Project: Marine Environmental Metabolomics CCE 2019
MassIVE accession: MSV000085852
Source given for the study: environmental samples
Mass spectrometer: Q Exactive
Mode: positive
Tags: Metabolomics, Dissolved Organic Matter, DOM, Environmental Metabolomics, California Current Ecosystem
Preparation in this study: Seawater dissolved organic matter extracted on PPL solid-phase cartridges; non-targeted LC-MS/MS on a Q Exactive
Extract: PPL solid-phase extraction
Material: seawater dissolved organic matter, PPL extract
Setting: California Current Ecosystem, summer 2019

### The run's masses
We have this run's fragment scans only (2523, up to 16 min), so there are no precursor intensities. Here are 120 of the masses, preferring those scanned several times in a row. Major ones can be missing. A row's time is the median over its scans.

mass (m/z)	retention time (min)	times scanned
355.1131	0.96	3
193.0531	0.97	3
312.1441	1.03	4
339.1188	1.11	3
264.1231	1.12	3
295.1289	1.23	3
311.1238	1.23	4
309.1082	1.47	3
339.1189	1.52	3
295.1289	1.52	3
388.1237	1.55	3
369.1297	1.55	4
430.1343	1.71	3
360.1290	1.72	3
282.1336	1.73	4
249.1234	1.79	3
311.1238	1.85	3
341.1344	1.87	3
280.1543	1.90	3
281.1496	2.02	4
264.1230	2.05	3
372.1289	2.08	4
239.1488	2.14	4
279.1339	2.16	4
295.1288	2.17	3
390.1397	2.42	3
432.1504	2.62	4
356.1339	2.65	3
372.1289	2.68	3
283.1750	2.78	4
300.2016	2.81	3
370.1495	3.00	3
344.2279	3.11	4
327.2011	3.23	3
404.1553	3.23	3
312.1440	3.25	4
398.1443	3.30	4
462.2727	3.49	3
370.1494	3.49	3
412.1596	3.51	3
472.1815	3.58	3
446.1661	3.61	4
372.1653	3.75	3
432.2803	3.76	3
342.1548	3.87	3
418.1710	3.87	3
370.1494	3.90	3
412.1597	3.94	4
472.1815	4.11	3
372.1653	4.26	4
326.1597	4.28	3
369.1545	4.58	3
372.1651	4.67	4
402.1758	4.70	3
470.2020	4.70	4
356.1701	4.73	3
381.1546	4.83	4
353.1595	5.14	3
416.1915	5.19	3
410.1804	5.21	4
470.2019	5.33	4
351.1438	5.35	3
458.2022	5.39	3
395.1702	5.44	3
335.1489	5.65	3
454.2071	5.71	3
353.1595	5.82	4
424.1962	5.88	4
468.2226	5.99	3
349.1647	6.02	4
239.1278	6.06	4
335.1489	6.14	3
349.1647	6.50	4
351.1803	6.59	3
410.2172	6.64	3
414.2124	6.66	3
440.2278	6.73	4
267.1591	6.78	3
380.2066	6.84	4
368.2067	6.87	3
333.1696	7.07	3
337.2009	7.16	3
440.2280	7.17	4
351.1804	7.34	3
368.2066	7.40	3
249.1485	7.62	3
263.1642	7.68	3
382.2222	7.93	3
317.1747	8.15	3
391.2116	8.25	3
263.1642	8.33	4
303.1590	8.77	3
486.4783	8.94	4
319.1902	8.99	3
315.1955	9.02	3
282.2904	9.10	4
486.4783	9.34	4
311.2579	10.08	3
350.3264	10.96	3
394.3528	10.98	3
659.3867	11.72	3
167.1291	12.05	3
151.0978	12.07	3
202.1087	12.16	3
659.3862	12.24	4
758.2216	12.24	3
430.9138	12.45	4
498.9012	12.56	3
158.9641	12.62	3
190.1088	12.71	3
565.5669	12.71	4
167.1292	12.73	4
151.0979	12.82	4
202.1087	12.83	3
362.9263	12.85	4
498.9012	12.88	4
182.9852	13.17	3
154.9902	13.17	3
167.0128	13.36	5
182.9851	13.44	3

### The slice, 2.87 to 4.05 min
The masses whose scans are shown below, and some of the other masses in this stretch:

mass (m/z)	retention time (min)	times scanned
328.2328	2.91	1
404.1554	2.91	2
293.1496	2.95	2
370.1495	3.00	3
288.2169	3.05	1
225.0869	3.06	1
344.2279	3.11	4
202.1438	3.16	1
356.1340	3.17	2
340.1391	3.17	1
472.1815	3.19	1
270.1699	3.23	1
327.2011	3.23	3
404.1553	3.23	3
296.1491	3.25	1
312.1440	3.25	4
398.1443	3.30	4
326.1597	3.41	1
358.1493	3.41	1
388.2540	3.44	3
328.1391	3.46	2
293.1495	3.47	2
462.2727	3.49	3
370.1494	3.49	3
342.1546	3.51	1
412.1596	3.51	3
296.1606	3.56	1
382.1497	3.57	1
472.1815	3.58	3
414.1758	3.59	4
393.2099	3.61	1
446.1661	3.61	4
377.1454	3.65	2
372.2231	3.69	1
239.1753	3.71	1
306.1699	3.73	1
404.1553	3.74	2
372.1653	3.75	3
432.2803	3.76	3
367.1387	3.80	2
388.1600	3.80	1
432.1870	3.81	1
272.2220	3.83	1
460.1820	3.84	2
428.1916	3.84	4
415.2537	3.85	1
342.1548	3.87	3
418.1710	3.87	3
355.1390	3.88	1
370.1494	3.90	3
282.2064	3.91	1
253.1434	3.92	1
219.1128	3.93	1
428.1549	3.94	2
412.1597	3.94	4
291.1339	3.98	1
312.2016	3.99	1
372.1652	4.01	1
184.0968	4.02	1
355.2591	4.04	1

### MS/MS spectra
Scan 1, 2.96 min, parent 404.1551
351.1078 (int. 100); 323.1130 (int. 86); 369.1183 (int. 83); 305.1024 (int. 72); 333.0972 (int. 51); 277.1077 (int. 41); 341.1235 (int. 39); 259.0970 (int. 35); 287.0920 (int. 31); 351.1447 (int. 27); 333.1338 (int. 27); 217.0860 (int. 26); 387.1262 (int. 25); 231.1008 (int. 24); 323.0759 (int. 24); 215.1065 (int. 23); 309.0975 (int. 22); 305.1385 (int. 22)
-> Likely formula C17H22O10 ([M+NH4]+, ion C17H26NO10+). Confidence 0.98.
Annotated peaks:
215.1065: C14H15O2+
217.0860: C13H13O3+
259.0970: C15H15O4+
277.1077: C15H17O5+
287.0920: C16H15O5+
305.1024: C16H17O6+
309.0975: C15H17O7+
323.1130: C16H19O7+
333.0972: C17H17O7+
341.1235: C16H21O8+ (CH5NO2 lost)
351.1078: C17H19O8+ (2 H2O + NH3 lost)
369.1183: C17H21O9+ (H2O + NH3 lost)

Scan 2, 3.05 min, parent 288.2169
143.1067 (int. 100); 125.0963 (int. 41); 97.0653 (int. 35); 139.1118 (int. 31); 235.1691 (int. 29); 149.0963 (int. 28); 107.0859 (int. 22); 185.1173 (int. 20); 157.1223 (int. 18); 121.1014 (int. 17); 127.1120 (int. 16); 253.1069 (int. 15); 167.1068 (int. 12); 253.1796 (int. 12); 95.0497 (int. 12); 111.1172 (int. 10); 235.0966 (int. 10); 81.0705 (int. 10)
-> Likely formula C15H26O4 ([M+NH4]+, ion C15H30NO4+). Confidence 0.98.
Annotated peaks:
81.0705: C6H9+
95.0497: C6H7O+
97.0653: C6H9O+
107.0859: C8H11+
111.1172: C8H15+
125.0963: C8H13O+
127.1120: C8H15O+
139.1118: C9H15O+
143.1067: C8H15O2+
149.0963: C10H13O+
157.1223: C9H17O2+
185.1173: C10H17O3+
235.1691: C15H23O2+ (2 H2O + NH3 lost)

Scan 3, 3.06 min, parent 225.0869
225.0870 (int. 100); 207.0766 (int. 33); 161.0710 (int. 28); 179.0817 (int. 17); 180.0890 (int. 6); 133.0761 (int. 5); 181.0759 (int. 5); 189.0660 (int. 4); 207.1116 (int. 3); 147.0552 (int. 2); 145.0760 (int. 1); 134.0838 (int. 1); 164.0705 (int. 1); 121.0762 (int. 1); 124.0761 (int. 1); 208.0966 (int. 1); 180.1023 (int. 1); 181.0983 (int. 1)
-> Likely formula C10H12N2O4 ([M+H]+, ion C10H13N2O4+). Confidence 0.93.
Candidates for C10H12N2O4 [M+H]+, with the chance of each:
3-[5-(2-carboxyethyl)pyrazin-2-yl]propanoic acid, O=C(O)CCc1cnc(CCC(=O)O)cn1 0.23
other 0.77
Annotated peaks:
133.0761: C8H9N2+ (C2H4O4 lost)
145.0760: C9H9N2+ (CH4O4 lost)
147.0552: C8H7N2O+ (C2H6O3 lost)
161.0710: C9H9N2O+ (CH2O2 + H2O lost)
164.0705: C9H10NO2+ (CH3NO2 lost)
179.0817: C9H11N2O2+ (CH2O2 lost)
180.0890: C9H12N2O2+•
189.0660: C10H9N2O2+ (2 H2O lost)
207.0766: C10H11N2O3+ (H2O lost)
225.0870: C10H13N2O4+ precursor

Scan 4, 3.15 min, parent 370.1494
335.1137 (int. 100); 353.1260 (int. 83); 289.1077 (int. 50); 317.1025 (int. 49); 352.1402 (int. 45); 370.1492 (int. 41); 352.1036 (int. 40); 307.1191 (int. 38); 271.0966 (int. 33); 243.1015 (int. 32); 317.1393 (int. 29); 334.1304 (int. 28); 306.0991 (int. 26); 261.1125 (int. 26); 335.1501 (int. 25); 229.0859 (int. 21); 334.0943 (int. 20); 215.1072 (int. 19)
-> Ion formula C17H24NO8+; adduct and structure open. Confidence 1.00.
Annotated peaks:
215.1072: C14H15O2+
229.0859: C14H13O3+
243.1015: C15H15O3+
261.1125: C15H17O4+
271.0966: C16H15O4+
289.1077: C16H17O5+
306.0991: C15H16NO6+
307.1191: C16H19O6+ (CH5NO2 lost)
317.1025: C17H17O6+ (2 H2O + NH3 lost)
334.1304: C17H20NO6+ (2 H2O lost)
335.1137: C17H19O7+ (H2O + NH3 lost)
352.1402: C17H22NO7+ (H2O lost)
370.1492: C17H24NO8+ precursor

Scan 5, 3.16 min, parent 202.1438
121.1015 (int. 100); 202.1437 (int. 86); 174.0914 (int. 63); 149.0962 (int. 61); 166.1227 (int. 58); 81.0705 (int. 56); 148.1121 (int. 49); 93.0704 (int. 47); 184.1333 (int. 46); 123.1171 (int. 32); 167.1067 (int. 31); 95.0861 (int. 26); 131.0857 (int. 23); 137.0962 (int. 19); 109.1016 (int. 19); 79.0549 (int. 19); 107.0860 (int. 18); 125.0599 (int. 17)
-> Likely formula C10H19NO3 ([M+H]+, ion C10H20NO3+). Confidence 0.93.
Annotated peaks:
79.0549: C6H7+
81.0705: C6H9+
93.0704: C7H9+
95.0861: C7H11+
107.0860: C8H11+
109.1016: C8H13+ (C2H7NO3 lost)
123.1171: C9H15+ (CH5NO3 lost)
125.0599: C7H9O2+
131.0857: C10H11+
137.0962: C9H13O+
148.1121: C10H14N+ (3 H2O lost)
149.0962: C10H13O+ (2 H2O + NH3 lost)
166.1227: C10H16NO+ (2 H2O lost)
167.1067: C10H15O2+ (H2O + NH3 lost)
184.1333: C10H18NO2+ (H2O lost)
202.1437: C10H20NO3+ precursor

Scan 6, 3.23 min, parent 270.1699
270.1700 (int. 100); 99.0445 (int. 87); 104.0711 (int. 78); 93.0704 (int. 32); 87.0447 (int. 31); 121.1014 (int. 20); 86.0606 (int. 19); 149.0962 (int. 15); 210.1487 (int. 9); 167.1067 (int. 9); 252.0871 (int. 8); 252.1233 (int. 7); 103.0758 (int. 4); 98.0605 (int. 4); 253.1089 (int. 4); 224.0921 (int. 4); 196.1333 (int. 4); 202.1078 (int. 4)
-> Ion formula C14H24NO4+; adduct and structure open. Confidence 1.00.
Annotated peaks:
86.0606: C4H8NO+
87.0447: C4H7O2+
93.0704: C7H9+
98.0605: C5H8NO+
99.0445: C5H7O2+
103.0758: C5H11O2+
104.0711: C4H10NO2+
149.0962: C10H13O+
167.1067: C10H15O2+
196.1333: C11H18NO2+ (C3H6O2 lost)
202.1078: C9H16NO4+ (C5H8 lost)
210.1487: C12H20NO2+ (C2H4O2 lost)
270.1700: C14H24NO4+ precursor

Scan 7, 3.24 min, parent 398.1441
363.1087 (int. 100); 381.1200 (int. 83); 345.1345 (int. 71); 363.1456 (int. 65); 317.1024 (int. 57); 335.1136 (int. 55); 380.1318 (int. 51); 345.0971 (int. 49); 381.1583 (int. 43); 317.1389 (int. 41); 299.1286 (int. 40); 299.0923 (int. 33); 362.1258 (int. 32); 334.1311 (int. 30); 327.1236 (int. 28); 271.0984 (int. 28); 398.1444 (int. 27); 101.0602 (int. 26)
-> Ion formula C18H24NO9+; adduct and structure open. Confidence 0.95.
Annotated peaks:
101.0602: C5H9O2+
271.0984: C16H15O4+
299.0923: C17H15O5+
317.1024: C17H17O6+
335.1136: C17H19O7+ (CH5NO2 lost)
362.1258: C18H20NO7+ (2 H2O lost)
363.1087: C18H19O8+ (H2O + NH3 lost)
381.1200: C18H21O9+ (NH3 lost)
398.1444: C18H24NO9+ precursor

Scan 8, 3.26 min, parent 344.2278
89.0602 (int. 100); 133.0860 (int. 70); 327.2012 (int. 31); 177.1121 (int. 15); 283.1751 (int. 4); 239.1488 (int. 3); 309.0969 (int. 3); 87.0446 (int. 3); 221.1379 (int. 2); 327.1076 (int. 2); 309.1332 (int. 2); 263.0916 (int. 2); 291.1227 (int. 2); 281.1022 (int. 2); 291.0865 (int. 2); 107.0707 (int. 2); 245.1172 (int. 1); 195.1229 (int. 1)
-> [M+NH4]+ of C14H30O8: heptaethylene glycol, OCCOCCOCCOCCOCCOCCOCCO. Confidence 0.95.
Candidates for C14H30O8 [M+NH4]+, with the chance of each:
heptaethylene glycol, OCCOCCOCCOCCOCCOCCOCCO 0.95
other 0.05
Annotated peaks:
89.0602: C4H9O2+ (*CCOCCO)
177.1121: C8H17O4+ (*CCOCCOCCOCCO)

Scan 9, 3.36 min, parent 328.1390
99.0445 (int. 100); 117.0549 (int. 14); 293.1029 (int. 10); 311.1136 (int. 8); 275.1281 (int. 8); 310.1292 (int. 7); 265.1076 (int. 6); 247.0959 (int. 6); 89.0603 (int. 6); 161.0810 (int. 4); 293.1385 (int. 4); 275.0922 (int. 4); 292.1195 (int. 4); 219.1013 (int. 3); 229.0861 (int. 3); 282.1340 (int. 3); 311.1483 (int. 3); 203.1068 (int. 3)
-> Likely formula C15H18O7 ([M+NH4]+, ion C15H22NO7+). Confidence 0.88.
Annotated peaks:
89.0603: C4H9O2+
99.0445: C5H7O2+
117.0549: C5H9O3+
161.0810: C7H13O4+
265.1076: C14H17O5+ (CH5NO2 lost)
275.0922: C15H15O5+ (2 H2O + NH3 lost)
293.1029: C15H17O6+ (H2O + NH3 lost)
310.1292: C15H20NO6+ (H2O lost)
311.1136: C15H19O7+ (NH3 lost)

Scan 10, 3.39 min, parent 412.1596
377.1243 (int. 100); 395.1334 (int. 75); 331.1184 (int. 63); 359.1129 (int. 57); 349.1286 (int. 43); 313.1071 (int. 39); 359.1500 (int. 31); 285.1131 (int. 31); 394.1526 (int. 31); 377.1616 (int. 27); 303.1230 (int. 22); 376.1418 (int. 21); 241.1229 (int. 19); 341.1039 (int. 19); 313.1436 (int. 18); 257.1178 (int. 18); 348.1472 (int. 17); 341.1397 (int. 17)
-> Likely formula C19H22O9 ([M+NH4]+, ion C19H26NO9+). Confidence 0.94.
Annotated peaks:
241.1229: C16H17O2+
257.1178: C16H17O3+
285.1131: C17H17O4+
303.1230: C17H19O5+
331.1184: C18H19O6+
341.1039: C19H17O6+
349.1286: C18H21O7+ (CH5NO2 lost)
359.1129: C19H19O7+ (2 H2O + NH3 lost)
377.1243: C19H21O8+ (H2O + NH3 lost)

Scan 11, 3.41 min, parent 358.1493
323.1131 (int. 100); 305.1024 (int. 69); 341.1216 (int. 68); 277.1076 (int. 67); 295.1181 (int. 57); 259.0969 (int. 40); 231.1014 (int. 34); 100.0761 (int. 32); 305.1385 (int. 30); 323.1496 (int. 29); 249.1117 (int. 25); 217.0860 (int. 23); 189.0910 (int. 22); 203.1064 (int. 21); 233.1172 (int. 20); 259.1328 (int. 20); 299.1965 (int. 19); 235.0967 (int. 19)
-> Ion formula C16H24NO8+; adduct and structure open. Confidence 1.00.
Annotated peaks:
189.0910: C12H13O2+
203.1064: C13H15O2+
217.0860: C13H13O3+
233.1172: C14H17O3+
235.0967: C13H15O4+
259.0969: C15H15O4+
277.1076: C15H17O5+
295.1181: C15H19O6+ (CH5NO2 lost)
305.1024: C16H17O6+ (2 H2O + NH3 lost)
323.1131: C16H19O7+ (H2O + NH3 lost)

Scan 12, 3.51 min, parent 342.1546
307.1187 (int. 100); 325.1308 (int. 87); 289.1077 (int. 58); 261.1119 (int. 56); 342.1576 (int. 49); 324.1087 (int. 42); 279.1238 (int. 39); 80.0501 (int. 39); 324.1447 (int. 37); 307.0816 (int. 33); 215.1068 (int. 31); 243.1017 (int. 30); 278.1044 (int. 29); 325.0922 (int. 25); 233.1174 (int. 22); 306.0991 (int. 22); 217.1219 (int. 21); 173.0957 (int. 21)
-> Ion formula C16H24NO7+; adduct and structure open. Confidence 1.00.
Annotated peaks:
215.1068: C14H15O2+
233.1174: C14H17O3+
243.1017: C15H15O3+
279.1238: C15H19O5+ (CH5NO2 lost)
289.1077: C16H17O5+ (2 H2O + NH3 lost)
307.1187: C16H19O6+ (H2O + NH3 lost)
324.1447: C16H22NO6+ (H2O lost)
342.1576: C16H24NO7+ precursor

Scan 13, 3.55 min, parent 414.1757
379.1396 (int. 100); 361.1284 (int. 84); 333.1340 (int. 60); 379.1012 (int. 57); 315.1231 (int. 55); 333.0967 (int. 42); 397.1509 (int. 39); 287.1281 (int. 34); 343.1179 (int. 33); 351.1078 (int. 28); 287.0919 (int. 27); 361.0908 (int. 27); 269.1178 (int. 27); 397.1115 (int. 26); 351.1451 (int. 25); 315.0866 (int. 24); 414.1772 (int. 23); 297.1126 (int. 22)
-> Likely formula C19H24O9 ([M+NH4]+, ion C19H28NO9+). Confidence 0.98.
Annotated peaks:
269.1178: C17H17O3+
287.0919: C16H15O5+
287.1281: C17H19O4+
297.1126: C18H17O4+
315.0866: C17H15O6+
315.1231: C18H19O5+
333.1340: C18H21O6+
343.1179: C19H19O6+
351.1078: C17H19O8+
351.1451: C18H23O7+ (CH5NO2 lost)
379.1396: C19H23O8+ (H2O + NH3 lost)
397.1509: C19H25O9+ (NH3 lost)
414.1772: C19H28NO9+ precursor

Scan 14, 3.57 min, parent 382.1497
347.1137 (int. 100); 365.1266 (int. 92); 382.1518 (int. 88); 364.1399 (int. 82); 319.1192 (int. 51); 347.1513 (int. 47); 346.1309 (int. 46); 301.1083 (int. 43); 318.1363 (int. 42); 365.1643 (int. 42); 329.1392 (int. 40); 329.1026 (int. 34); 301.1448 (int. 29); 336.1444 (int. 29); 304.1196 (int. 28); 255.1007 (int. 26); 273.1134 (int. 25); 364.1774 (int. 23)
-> Ion formula C18H24NO8+; adduct and structure open. Confidence 1.00.
Annotated peaks:
273.1134: C16H17O4+
301.1083: C17H17O5+
304.1196: C16H18NO5+ (C2H6O3 lost)
319.1192: C17H19O6+ (CH5NO2 lost)
329.1026: C18H17O6+ (2 H2O + NH3 lost)
336.1444: C17H22NO6+ (CH2O2 lost)
347.1137: C18H19O7+ (H2O + NH3 lost)
364.1399: C18H22NO7+ (H2O lost)
382.1518: C18H24NO8+ precursor

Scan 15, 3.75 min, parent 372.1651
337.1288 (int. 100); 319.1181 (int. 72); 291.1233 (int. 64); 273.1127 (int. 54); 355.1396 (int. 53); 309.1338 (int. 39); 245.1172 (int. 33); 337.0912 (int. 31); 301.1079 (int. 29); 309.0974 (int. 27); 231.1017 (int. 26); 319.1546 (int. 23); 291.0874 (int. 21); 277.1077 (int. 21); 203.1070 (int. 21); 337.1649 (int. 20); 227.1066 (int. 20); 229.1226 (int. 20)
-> Likely formula C17H22O8 ([M+NH4]+, ion C17H26NO8+). Confidence 0.95.
Annotated peaks:
203.1070: C13H15O2+
227.1066: C15H15O2+
229.1226: C15H17O2+
231.1017: C14H15O3+
245.1172: C15H17O3+
273.1127: C16H17O4+
277.1077: C15H17O5+
291.0874: C15H15O6+
291.1233: C16H19O5+
301.1079: C17H17O5+
309.0974: C15H17O7+
309.1338: C16H21O6+ (CH5NO2 lost)
319.1181: C17H19O6+ (2 H2O + NH3 lost)
337.1288: C17H21O7+ (H2O + NH3 lost)
355.1396: C17H23O8+ (NH3 lost)

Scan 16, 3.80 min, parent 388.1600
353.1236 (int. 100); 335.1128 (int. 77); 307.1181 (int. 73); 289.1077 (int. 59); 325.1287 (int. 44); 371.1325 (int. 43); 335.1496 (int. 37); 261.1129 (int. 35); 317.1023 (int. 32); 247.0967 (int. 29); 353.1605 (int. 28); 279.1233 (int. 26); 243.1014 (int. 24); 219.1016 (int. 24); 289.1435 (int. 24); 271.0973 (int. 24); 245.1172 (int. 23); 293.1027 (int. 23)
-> Likely formula C17H22O9 ([M+NH4]+, ion C17H26NO9+). Confidence 0.99. Class: Prenol lipids.
Annotated peaks:
219.1016: C13H15O3+
245.1172: C15H17O3+
247.0967: C14H15O4+
261.1129: C15H17O4+
271.0973: C16H15O4+
279.1233: C15H19O5+
289.1077: C16H17O5+
293.1027: C15H17O6+
307.1181: C16H19O6+
317.1023: C17H17O6+
325.1287: C16H21O7+ (CH5NO2 lost)
353.1236: C17H21O8+ (H2O + NH3 lost)

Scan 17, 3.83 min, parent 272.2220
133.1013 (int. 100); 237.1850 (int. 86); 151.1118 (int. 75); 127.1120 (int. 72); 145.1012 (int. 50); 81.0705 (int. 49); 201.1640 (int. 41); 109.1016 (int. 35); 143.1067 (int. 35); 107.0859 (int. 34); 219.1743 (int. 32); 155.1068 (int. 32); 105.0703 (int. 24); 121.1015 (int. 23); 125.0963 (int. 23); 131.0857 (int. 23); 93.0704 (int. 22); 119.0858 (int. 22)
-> Likely formula C15H26O3 ([M+NH4]+, ion C15H30NO3+). Confidence 0.95.
Annotated peaks:
81.0705: C6H9+
93.0704: C7H9+
105.0703: C8H9+
107.0859: C8H11+
109.1016: C8H13+
119.0858: C9H11+
125.0963: C8H13O+
127.1120: C8H15O+
131.0857: C10H11+
143.1067: C8H15O2+
155.1068: C9H15O2+
201.1640: C15H21+
219.1743: C15H23O+ (2 H2O + NH3 lost)
237.1850: C15H25O2+ (H2O + NH3 lost)

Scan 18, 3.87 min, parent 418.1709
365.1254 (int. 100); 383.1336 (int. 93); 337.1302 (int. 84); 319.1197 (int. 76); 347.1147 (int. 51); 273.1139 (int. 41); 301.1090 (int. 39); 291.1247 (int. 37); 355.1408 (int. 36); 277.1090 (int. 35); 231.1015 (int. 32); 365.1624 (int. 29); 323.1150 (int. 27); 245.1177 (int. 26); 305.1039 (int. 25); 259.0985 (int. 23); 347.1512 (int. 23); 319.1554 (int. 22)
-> Likely formula C18H24O10 ([M+NH4]+, ion C18H28NO10+). Confidence 0.93.
Annotated peaks:
245.1177: C15H17O3+
273.1139: C16H17O4+
277.1090: C15H17O5+
291.1247: C16H19O5+
301.1090: C17H17O5+
305.1039: C16H17O6+
319.1197: C17H19O6+
337.1302: C17H21O7+
347.1147: C18H19O7+
355.1408: C17H23O8+ (CH5NO2 lost)
365.1254: C18H21O8+ (2 H2O + NH3 lost)

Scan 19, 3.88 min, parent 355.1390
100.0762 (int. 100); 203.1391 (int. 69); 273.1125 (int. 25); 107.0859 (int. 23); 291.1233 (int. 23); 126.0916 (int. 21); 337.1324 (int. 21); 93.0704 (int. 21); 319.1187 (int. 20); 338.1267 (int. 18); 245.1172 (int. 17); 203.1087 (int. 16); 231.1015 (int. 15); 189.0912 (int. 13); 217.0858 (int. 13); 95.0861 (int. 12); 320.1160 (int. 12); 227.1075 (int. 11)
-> Likely formula C17H22O8 ([M+H]+, ion C17H23O8+).

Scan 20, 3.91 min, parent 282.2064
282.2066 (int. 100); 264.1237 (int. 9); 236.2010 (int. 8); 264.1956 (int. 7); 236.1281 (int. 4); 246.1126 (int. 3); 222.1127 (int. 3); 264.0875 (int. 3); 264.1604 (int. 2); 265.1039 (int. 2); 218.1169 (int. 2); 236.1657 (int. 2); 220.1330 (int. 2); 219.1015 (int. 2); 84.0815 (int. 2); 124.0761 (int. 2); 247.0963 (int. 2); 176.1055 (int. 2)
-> Tentative composition C16H28NO3+.

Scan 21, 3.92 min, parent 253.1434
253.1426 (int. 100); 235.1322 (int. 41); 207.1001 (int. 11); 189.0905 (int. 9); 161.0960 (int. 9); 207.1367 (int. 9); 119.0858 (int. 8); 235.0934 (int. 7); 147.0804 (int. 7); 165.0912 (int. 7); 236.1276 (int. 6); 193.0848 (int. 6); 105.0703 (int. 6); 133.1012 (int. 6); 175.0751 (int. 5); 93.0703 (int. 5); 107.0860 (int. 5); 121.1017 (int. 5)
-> Mass differences fit C6H10O4 to 107.0860. Fragments with one fitting formula: 119.0858 C9H11+, 107.0860 C8H11+, 105.0703 C8H9+, 93.0703 C7H9+.

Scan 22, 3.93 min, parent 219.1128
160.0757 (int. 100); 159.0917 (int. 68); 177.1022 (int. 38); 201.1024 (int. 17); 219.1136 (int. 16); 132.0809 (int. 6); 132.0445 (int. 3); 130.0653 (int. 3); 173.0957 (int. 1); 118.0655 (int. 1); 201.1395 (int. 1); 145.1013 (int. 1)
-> Likely formula C12H14N2O2 ([M+H]+, ion C12H15N2O2+). Confidence 1.00.
Candidates for C12H14N2O2 [M+H]+, with the chance of each:
N-Acetylserotonin, CC(=O)NCCc1c[nH]c2ccc(O)cc12 0.11
3a-acetoxyl-1,2,3,3a,8,8a-hexahydropyrrolo-[2,3-b]indol, CC(=O)OC12CCNC1Nc1ccccc12 0.03
other 0.86
Annotated peaks:
132.0809: C9H10N+ (C3H5NO2 lost)
159.0917: C10H11N2+ (C2H4O2 lost)
160.0757: C10H10NO+ (C2H5NO lost)
177.1022: C10H13N2O+ (C2H2O lost)
201.1024: C12H13N2O+ (H2O lost)
219.1136: C12H15N2O2+ precursor

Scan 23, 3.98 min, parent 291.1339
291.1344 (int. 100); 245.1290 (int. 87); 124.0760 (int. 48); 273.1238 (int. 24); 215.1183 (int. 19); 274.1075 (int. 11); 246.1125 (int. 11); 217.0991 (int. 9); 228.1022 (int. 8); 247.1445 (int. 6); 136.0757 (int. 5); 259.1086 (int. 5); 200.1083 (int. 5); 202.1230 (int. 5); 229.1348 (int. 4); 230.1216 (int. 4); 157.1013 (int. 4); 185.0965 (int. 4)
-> Ion formula C15H19N2O4+; adduct and structure open. Confidence 1.00.
Annotated peaks:
124.0760: C7H10NO+
136.0757: C8H10NO+
157.1013: C12H13+
185.0965: C13H13O+
200.1083: C13H14NO+ (C2H5NO3 lost)
202.1230: C13H16NO+ (C2H3NO3 lost)
215.1183: C13H15N2O+ (C2H4O3 lost)
228.1022: C14H14NO2+ (CH5NO2 lost)
229.1348: C14H17N2O+ (CH2O3 lost)
245.1290: C14H17N2O2+ (CH2O2 lost)
246.1125: C14H16NO3+ (CH3NO lost)
247.1445: C14H19N2O2+ (CO2 lost)
259.1086: C14H15N2O3+ (CH4O lost)
273.1238: C15H17N2O3+ (H2O lost)
274.1075: C15H16NO4+ (NH3 lost)
291.1344: C15H19N2O4+ precursor

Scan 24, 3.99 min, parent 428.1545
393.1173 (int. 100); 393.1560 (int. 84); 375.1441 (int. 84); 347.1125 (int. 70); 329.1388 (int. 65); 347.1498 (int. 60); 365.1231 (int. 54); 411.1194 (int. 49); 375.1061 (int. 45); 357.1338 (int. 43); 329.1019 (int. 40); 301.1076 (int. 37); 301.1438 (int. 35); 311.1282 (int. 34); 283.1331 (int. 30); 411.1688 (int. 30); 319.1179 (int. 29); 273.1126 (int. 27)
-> Likely formula C19H22O10 ([M+NH4]+, ion C19H26NO10+).

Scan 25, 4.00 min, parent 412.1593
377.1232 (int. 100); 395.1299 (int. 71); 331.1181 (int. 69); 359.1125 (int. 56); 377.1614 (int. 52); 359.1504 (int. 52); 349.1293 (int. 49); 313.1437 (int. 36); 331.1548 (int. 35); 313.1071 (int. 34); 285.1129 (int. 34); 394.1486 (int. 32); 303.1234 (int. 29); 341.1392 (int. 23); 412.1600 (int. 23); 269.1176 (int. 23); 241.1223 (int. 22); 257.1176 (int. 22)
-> Likely formula C19H22O9 ([M+NH4]+, ion C19H26NO9+).

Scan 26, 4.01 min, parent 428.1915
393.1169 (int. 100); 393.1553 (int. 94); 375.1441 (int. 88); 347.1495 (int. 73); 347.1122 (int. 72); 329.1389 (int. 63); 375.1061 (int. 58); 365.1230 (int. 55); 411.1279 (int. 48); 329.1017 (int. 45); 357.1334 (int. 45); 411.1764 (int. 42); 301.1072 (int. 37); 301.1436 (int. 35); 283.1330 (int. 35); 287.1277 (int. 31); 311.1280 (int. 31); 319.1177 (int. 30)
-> Likely formula C20H26O9 ([M+NH4]+, ion C20H30NO9+).

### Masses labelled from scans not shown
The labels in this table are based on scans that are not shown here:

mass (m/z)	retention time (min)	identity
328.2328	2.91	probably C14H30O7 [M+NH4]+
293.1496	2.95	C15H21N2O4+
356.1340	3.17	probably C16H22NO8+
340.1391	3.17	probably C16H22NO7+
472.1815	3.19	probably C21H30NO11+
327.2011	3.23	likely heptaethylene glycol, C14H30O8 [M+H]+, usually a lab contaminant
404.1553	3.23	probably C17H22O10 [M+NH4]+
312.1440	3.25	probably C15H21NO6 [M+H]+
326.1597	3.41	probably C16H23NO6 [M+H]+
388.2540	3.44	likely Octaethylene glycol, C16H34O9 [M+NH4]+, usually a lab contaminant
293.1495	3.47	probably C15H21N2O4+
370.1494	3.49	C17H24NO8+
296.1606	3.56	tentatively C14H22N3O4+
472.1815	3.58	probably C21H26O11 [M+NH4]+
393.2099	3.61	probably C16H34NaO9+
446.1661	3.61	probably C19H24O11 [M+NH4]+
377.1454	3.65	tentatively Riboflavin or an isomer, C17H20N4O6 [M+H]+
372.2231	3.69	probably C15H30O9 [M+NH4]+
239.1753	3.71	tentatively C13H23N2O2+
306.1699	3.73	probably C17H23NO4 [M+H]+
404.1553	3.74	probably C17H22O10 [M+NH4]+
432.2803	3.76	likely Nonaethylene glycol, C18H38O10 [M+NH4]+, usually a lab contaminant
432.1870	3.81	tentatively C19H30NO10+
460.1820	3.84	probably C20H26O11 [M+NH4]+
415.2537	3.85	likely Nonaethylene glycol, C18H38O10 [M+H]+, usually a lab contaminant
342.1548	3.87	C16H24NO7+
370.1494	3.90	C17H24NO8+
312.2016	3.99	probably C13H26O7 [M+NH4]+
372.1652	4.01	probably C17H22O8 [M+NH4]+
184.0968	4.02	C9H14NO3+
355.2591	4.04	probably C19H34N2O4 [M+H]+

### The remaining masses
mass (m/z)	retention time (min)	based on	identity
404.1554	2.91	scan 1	probably C17H22O10 [M+NH4]+
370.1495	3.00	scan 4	C17H24NO8+
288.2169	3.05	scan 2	probably C15H26O4 [M+NH4]+
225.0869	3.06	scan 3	probably C10H12N2O4 [M+H]+
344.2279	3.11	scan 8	heptaethylene glycol, C14H30O8 [M+NH4]+, usually a lab contaminant
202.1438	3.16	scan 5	probably C10H19NO3 [M+H]+
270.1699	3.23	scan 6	C14H24NO4+
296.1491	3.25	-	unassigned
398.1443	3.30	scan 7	C18H24NO9+
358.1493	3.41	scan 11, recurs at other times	C16H24NO8+ (perhaps background, or a peak's tail)
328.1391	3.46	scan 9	probably C15H18O7 [M+NH4]+
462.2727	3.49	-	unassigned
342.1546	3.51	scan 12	C16H24NO7+
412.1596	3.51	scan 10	probably C19H22O9 [M+NH4]+
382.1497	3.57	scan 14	C18H24NO8+
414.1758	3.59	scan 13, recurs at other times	probably C19H24O9 [M+NH4]+ (perhaps background, or a peak's tail)
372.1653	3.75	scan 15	probably C17H22O8 [M+NH4]+
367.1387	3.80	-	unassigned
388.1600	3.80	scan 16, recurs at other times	probably C17H22O9 [M+NH4]+ (perhaps background, or a peak's tail)
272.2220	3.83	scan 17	probably C15H26O3 [M+NH4]+
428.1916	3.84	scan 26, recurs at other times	probably C20H26O9 [M+NH4]+ (perhaps background, or a peak's tail)
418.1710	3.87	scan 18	probably C18H24O10 [M+NH4]+
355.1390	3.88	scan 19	probably C17H22O8 [M+H]+
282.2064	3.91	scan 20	tentatively C16H28NO3+
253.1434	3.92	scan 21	unassigned
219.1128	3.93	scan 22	probably C12H14N2O2 [M+H]+
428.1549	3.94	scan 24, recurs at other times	probably C19H22O10 [M+NH4]+ (perhaps background, or a peak's tail)
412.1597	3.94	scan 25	probably C19H22O9 [M+NH4]+
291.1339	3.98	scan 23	C15H19N2O4+